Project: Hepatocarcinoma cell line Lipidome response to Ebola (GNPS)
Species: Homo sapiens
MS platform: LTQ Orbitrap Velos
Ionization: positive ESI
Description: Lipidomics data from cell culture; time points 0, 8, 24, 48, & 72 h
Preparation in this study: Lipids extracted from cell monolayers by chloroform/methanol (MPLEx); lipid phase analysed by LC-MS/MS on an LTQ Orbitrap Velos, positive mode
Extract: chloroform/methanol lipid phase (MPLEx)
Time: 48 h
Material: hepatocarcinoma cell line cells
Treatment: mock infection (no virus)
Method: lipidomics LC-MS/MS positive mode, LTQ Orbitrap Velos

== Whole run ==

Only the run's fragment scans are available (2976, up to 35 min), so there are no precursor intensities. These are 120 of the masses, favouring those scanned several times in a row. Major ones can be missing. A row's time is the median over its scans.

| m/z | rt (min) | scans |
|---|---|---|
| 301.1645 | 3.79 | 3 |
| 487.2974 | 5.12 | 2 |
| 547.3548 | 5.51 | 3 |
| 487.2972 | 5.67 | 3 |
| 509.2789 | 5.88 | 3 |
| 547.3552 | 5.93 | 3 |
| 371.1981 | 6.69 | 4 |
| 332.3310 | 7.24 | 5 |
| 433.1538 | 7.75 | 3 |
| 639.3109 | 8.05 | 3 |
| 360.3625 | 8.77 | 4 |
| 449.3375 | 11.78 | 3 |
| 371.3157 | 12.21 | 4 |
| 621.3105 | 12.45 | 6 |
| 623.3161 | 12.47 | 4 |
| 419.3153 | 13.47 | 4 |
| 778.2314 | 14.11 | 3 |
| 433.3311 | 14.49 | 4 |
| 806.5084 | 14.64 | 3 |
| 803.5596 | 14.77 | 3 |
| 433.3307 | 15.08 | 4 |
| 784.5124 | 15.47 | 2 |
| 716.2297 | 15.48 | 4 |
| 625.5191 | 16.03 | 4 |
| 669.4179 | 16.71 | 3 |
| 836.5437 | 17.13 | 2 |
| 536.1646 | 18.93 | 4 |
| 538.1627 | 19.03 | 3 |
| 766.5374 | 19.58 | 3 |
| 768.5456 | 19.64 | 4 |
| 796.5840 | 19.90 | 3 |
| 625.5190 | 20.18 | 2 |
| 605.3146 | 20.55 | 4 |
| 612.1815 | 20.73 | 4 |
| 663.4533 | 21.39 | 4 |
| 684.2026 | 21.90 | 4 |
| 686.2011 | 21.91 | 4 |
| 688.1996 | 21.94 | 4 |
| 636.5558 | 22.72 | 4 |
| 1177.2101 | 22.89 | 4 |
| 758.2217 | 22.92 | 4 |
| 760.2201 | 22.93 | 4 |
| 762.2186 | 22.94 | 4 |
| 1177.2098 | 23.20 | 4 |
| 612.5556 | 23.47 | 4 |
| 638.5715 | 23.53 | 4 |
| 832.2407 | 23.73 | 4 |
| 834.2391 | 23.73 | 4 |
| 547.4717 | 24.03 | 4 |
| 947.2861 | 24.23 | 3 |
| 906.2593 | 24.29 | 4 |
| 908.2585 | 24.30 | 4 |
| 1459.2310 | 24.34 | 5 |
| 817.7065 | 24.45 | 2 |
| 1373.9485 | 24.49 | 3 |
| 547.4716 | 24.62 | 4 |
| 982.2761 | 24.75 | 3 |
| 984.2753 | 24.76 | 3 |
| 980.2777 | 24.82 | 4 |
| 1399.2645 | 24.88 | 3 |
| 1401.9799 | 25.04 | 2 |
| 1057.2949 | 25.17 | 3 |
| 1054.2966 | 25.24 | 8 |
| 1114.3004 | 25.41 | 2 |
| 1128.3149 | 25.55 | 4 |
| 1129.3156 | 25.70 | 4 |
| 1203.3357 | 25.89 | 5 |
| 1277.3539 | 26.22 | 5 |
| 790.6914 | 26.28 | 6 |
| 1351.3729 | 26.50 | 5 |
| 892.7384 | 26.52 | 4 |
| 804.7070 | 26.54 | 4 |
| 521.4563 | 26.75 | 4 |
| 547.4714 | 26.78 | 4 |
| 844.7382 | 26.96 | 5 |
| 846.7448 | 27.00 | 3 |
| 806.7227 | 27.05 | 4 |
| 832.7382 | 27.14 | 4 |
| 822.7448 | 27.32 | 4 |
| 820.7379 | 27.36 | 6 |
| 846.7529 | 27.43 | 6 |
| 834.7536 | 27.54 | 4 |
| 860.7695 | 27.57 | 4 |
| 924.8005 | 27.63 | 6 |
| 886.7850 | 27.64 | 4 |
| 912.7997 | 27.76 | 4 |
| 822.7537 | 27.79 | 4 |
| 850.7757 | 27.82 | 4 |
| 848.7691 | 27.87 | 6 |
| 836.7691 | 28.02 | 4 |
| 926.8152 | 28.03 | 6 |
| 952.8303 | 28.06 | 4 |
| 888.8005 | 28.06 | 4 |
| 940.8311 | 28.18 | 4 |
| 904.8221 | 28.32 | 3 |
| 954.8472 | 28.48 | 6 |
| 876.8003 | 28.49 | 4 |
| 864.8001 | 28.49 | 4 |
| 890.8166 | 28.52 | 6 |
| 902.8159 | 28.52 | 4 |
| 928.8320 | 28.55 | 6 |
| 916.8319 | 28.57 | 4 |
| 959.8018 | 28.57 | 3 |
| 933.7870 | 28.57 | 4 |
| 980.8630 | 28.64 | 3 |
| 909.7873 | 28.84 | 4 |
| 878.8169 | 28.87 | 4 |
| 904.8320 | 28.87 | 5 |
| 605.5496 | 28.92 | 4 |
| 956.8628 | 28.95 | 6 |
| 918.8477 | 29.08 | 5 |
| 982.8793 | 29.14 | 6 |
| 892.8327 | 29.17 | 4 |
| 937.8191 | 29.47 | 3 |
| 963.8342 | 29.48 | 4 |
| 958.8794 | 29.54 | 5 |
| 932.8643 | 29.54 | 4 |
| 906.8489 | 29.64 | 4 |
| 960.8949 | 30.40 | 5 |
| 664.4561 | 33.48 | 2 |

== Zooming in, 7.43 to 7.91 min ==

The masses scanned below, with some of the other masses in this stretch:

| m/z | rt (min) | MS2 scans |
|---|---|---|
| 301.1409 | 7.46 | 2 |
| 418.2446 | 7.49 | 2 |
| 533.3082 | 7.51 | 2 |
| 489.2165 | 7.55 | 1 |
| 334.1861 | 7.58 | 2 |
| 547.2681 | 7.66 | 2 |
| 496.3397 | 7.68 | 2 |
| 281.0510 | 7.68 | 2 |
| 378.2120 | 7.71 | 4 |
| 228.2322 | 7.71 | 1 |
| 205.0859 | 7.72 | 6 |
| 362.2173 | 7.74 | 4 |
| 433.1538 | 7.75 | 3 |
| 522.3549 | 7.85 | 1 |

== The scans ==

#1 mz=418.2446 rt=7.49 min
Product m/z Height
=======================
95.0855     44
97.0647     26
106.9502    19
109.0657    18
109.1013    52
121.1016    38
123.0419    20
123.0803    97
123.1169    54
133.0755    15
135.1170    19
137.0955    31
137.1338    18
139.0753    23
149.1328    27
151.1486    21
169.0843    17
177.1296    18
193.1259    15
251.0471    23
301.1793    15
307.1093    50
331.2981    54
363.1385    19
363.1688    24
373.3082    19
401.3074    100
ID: Fragments with one fitting formula: 151.1486 C11H19+, 149.1328 C11H17+, 135.1170 C10H15+, 123.1169 C9H15+, 123.0803 C8H11O+, 121.1016 C9H13+, 109.1013 C8H13+, 97.0647 C6H9O+, 95.0855 C7H11+.

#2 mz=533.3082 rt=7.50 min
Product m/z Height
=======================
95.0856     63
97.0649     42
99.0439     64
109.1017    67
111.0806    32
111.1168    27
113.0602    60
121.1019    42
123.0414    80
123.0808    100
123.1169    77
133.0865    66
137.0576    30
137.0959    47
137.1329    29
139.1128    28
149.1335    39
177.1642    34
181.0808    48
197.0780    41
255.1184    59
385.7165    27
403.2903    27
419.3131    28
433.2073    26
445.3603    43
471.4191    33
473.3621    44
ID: Ion formula probably C28H46NaO8+. A better scan would help confirm this.
Peak assignments: m/z 95.0856 C7H11+; m/z 97.0649 C6H9O+; m/z 99.0439 C5H7O2+; m/z 109.1017 C8H13+; m/z 111.0806 C7H11O+; m/z 111.1168 C8H15+; m/z 113.0602 C6H9O2+; m/z 121.1019 C9H13+; m/z 123.0414 C5H8NaO2+; m/z 123.0808 C8H11O+; m/z 123.1169 C9H15+; m/z 137.0576 C6H10NaO2+; m/z 137.0959 C9H13O+; m/z 137.1329 C10H17+; m/z 139.1128 C9H15O+; m/z 149.1335 C11H17+; m/z 177.1642 C13H21+; m/z 197.0780 C8H14NaO4+; m/z 419.3131 C24H44NaO4+

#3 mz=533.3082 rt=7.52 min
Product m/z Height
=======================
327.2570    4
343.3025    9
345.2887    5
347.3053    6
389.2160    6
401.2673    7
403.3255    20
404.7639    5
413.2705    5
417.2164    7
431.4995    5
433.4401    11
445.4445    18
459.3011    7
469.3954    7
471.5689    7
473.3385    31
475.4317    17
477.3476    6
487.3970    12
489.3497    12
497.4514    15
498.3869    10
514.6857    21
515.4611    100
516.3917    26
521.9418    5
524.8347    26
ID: Ion formula probably C28H46NaO8+. A better scan would help confirm this. Some main peaks are unassigned, so the spectrum may be mixed.

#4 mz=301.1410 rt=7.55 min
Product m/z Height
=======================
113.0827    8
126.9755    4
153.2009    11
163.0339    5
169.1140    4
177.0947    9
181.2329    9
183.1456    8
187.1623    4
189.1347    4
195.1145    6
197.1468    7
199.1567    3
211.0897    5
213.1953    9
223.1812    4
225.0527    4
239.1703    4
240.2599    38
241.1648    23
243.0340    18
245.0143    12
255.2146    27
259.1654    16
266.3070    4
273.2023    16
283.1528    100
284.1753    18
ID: Ion formula C16H22NaO4+; adduct and structure open. Another ion of the same compound would help confirm this. Some main peaks are unassigned, so the spectrum may be mixed.

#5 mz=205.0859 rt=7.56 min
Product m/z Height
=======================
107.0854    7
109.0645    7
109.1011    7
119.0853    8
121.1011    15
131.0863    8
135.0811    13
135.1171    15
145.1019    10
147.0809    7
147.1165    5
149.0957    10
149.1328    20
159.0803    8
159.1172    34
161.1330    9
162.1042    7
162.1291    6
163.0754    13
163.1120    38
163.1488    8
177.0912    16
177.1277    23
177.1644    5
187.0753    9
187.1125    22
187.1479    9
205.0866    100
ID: Ion formula probably C12H13O3+. A better scan would help confirm this.

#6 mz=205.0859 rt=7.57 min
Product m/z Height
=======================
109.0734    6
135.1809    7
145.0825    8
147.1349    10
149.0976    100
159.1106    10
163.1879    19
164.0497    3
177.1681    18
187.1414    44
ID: Ion formula probably C12H13O3+. A better scan would help confirm this. Some main peaks are unassigned, so the spectrum may be mixed.

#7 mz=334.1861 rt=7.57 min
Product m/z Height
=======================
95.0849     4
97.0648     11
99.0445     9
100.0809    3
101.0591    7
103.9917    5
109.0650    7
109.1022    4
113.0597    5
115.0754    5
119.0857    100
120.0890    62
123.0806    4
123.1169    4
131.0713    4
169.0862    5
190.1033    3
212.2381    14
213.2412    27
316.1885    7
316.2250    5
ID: Ion formula probably C15H28NO7+. The call may need more than this one scan.
Peak assignments: m/z 97.0648 C6H9O+; m/z 99.0445 C5H7O2+; m/z 101.0591 C5H9O2+; m/z 109.0650 C7H9O+; m/z 109.1022 C8H13+; m/z 113.0597 C6H9O2+; m/z 115.0754 C6H11O2+; m/z 119.0857 C9H11+; m/z 123.0806 C8H11O+; m/z 123.1169 C9H15+; m/z 169.0862 C9H13O3+

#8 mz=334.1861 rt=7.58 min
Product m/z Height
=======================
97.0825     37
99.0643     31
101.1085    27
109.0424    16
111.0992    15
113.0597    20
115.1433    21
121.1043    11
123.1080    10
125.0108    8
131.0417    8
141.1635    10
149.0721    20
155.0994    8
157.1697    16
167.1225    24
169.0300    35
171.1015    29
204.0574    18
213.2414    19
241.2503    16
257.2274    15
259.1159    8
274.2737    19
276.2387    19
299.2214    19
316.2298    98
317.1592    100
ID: Precursor loses NH3 to 317.1592. Fragments with one fitting formula: 157.1697 C9H21N2+, 141.1635 C10H21+, 113.0597 C6H9O2+.

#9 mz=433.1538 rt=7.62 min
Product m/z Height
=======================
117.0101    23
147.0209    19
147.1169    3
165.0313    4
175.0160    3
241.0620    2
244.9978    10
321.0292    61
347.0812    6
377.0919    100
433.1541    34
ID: Ion formula probably C19H31O7P2+.
Peak assignments: m/z 147.0209 C5H8O3P+; m/z 165.0313 C5H10O4P+; m/z 244.9978 C5H11O7P2+; m/z 321.0292 C11H15O7P2+; m/z 347.0812 C14H21O6P2+; m/z 377.0919 C15H23O7P2+; m/z 433.1541 precursor
Ranked candidates for C19H30O7P2 [M+H]+: 0.16 CC(C)(C)c1ccc(OP2(=O)OCC3(COP(=O)(O)C3)CO2)c(C(C)(C)C)c1 (in silico); 0.84 something else

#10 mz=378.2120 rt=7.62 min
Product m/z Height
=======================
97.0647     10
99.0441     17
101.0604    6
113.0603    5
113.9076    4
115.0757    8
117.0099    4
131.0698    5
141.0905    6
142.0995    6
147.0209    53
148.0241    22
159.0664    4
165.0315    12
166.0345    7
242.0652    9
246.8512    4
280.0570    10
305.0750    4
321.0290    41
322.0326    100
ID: Fragments with one fitting formula: 115.0757 C6H11O2+, 113.0603 C6H9O2+, 101.0604 C5H9O2+, 99.0441 C5H7O2+, 97.0647 C6H9O+.

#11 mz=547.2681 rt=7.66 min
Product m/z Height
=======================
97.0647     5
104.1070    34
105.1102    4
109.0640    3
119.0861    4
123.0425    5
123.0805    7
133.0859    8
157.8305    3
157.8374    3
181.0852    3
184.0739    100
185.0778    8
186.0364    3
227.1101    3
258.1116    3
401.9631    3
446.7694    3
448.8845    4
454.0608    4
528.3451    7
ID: Fragments with one fitting formula: 133.0859 C6H13O3+, 123.0805 C8H11O+, 104.1070 C5H14NO+. Possible markers: 104.1070 (choline).

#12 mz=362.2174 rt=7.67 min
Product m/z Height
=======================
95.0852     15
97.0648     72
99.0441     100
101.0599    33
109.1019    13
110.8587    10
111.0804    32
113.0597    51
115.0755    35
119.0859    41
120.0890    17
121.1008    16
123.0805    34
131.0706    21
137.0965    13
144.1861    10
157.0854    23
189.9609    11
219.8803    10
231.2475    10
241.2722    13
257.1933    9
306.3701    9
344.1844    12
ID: Ion formula probably C17H32NO7+.
Peak assignments: m/z 95.0852 C7H11+; m/z 97.0648 C6H9O+; m/z 99.0441 C5H7O2+; m/z 101.0599 C5H9O2+; m/z 109.1019 C8H13+; m/z 111.0804 C7H11O+; m/z 113.0597 C6H9O2+; m/z 115.0755 C6H11O2+; m/z 119.0859 C9H11+; m/z 121.1008 C9H13+; m/z 123.0805 C8H11O+; m/z 131.0706 C6H11O3+; m/z 137.0965 C9H13O+; m/z 157.0854 C8H13O3+; m/z 344.1844 C17H28O7+•

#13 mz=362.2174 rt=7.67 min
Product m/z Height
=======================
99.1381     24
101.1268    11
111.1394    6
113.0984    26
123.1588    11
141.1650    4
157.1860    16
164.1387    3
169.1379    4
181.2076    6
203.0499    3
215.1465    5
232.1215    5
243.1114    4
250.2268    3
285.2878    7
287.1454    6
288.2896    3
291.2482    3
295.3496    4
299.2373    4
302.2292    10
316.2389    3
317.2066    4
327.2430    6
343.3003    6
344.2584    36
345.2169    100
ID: Ion formula C17H32NO7+; adduct and structure open. A better scan would help confirm this. Some main peaks are unassigned, so the spectrum may be mixed.

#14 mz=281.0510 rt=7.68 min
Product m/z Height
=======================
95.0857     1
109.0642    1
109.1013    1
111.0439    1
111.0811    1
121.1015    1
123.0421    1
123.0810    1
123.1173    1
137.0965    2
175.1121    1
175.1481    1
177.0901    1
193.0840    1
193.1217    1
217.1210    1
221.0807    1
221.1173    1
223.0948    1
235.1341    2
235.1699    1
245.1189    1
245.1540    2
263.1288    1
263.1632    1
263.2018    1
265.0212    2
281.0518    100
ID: No annotation.

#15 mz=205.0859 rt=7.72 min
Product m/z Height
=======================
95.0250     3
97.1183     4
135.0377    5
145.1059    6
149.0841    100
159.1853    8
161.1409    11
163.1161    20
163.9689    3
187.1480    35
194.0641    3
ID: Ion formula probably C12H13O3+. A better scan would help confirm this. Some main peaks are unassigned, so the spectrum may be mixed.

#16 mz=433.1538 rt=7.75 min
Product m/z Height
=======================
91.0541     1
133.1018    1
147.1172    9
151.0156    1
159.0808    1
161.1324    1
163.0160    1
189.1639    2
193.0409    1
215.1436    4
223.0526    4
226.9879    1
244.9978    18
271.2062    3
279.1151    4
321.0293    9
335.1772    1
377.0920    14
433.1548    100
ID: Candidate ion formulas, none certain: C24H27NaO4P+, score 0.28. Precursor loses C4H8 to 377.0920. Fragments with one fitting formula: 161.1324 C12H17+, 147.1172 C11H15+.

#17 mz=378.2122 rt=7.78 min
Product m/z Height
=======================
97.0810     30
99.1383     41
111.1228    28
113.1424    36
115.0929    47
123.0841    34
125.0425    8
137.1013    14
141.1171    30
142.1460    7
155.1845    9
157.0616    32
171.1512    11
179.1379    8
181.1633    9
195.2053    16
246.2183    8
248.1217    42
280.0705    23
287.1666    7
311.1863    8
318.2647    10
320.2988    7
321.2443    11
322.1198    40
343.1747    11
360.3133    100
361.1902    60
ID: Fragments with one fitting formula: 157.0616 C6H9N2O3+.

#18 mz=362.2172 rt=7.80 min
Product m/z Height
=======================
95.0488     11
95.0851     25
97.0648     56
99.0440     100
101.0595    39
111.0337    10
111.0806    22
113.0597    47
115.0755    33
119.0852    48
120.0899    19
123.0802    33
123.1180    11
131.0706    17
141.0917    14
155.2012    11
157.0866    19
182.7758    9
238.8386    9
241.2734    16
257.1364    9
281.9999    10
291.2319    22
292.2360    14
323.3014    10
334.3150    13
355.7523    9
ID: Ion formula probably C17H32NO7+.
Peak assignments: m/z 95.0488 C6H7O+; m/z 95.0851 C7H11+; m/z 97.0648 C6H9O+; m/z 99.0440 C5H7O2+; m/z 101.0595 C5H9O2+; m/z 111.0806 C7H11O+; m/z 113.0597 C6H9O2+; m/z 115.0755 C6H11O2+; m/z 119.0852 C9H11+; m/z 123.0802 C8H11O+; m/z 123.1180 C9H15+; m/z 131.0706 C6H11O3+; m/z 141.0917 C8H13O2+; m/z 157.0866 C8H13O3+

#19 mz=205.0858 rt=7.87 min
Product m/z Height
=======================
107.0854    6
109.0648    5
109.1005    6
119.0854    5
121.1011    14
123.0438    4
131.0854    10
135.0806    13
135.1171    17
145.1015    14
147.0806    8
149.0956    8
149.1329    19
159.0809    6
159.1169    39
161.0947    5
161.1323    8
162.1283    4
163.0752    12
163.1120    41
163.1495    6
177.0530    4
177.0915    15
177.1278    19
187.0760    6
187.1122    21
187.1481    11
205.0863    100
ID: Ion formula probably C12H13O3+. A better scan would help confirm this.

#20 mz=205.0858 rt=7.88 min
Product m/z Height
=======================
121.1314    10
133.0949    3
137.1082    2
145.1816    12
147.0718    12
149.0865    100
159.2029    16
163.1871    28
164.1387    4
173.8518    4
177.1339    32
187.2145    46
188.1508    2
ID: Ion formula probably C12H13O3+. A better scan would help confirm this. Some main peaks are unassigned, so the spectrum may be mixed.

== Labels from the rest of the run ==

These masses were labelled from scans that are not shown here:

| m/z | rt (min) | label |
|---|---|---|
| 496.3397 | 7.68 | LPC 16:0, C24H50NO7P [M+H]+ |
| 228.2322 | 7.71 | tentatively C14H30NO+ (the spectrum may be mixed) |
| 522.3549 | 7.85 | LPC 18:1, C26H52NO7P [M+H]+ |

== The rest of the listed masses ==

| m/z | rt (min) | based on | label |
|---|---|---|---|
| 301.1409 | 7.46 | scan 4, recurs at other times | probably C16H22NaO4+ (the spectrum may be mixed) (perhaps background, or a peak's tail) |
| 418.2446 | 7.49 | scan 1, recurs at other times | unlabelled (perhaps background, or a peak's tail) |
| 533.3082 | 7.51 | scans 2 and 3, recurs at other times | tentatively C28H46NaO8+ (perhaps background, or a peak's tail) |
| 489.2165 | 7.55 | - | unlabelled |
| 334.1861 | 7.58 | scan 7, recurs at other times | tentatively C15H28NO7+ (perhaps background, or a peak's tail) |
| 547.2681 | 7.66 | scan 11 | unlabelled |
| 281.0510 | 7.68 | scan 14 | unlabelled |
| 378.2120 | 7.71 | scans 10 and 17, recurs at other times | unlabelled (perhaps background, or a peak's tail) |
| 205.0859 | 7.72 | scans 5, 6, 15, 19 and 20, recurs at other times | tentatively C12H13O3+ (perhaps background, or a peak's tail) |
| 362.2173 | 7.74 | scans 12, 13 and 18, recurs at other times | tentatively C17H32NO7+ (perhaps background, or a peak's tail) |
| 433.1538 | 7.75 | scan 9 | tentatively C19H31O7P2+ |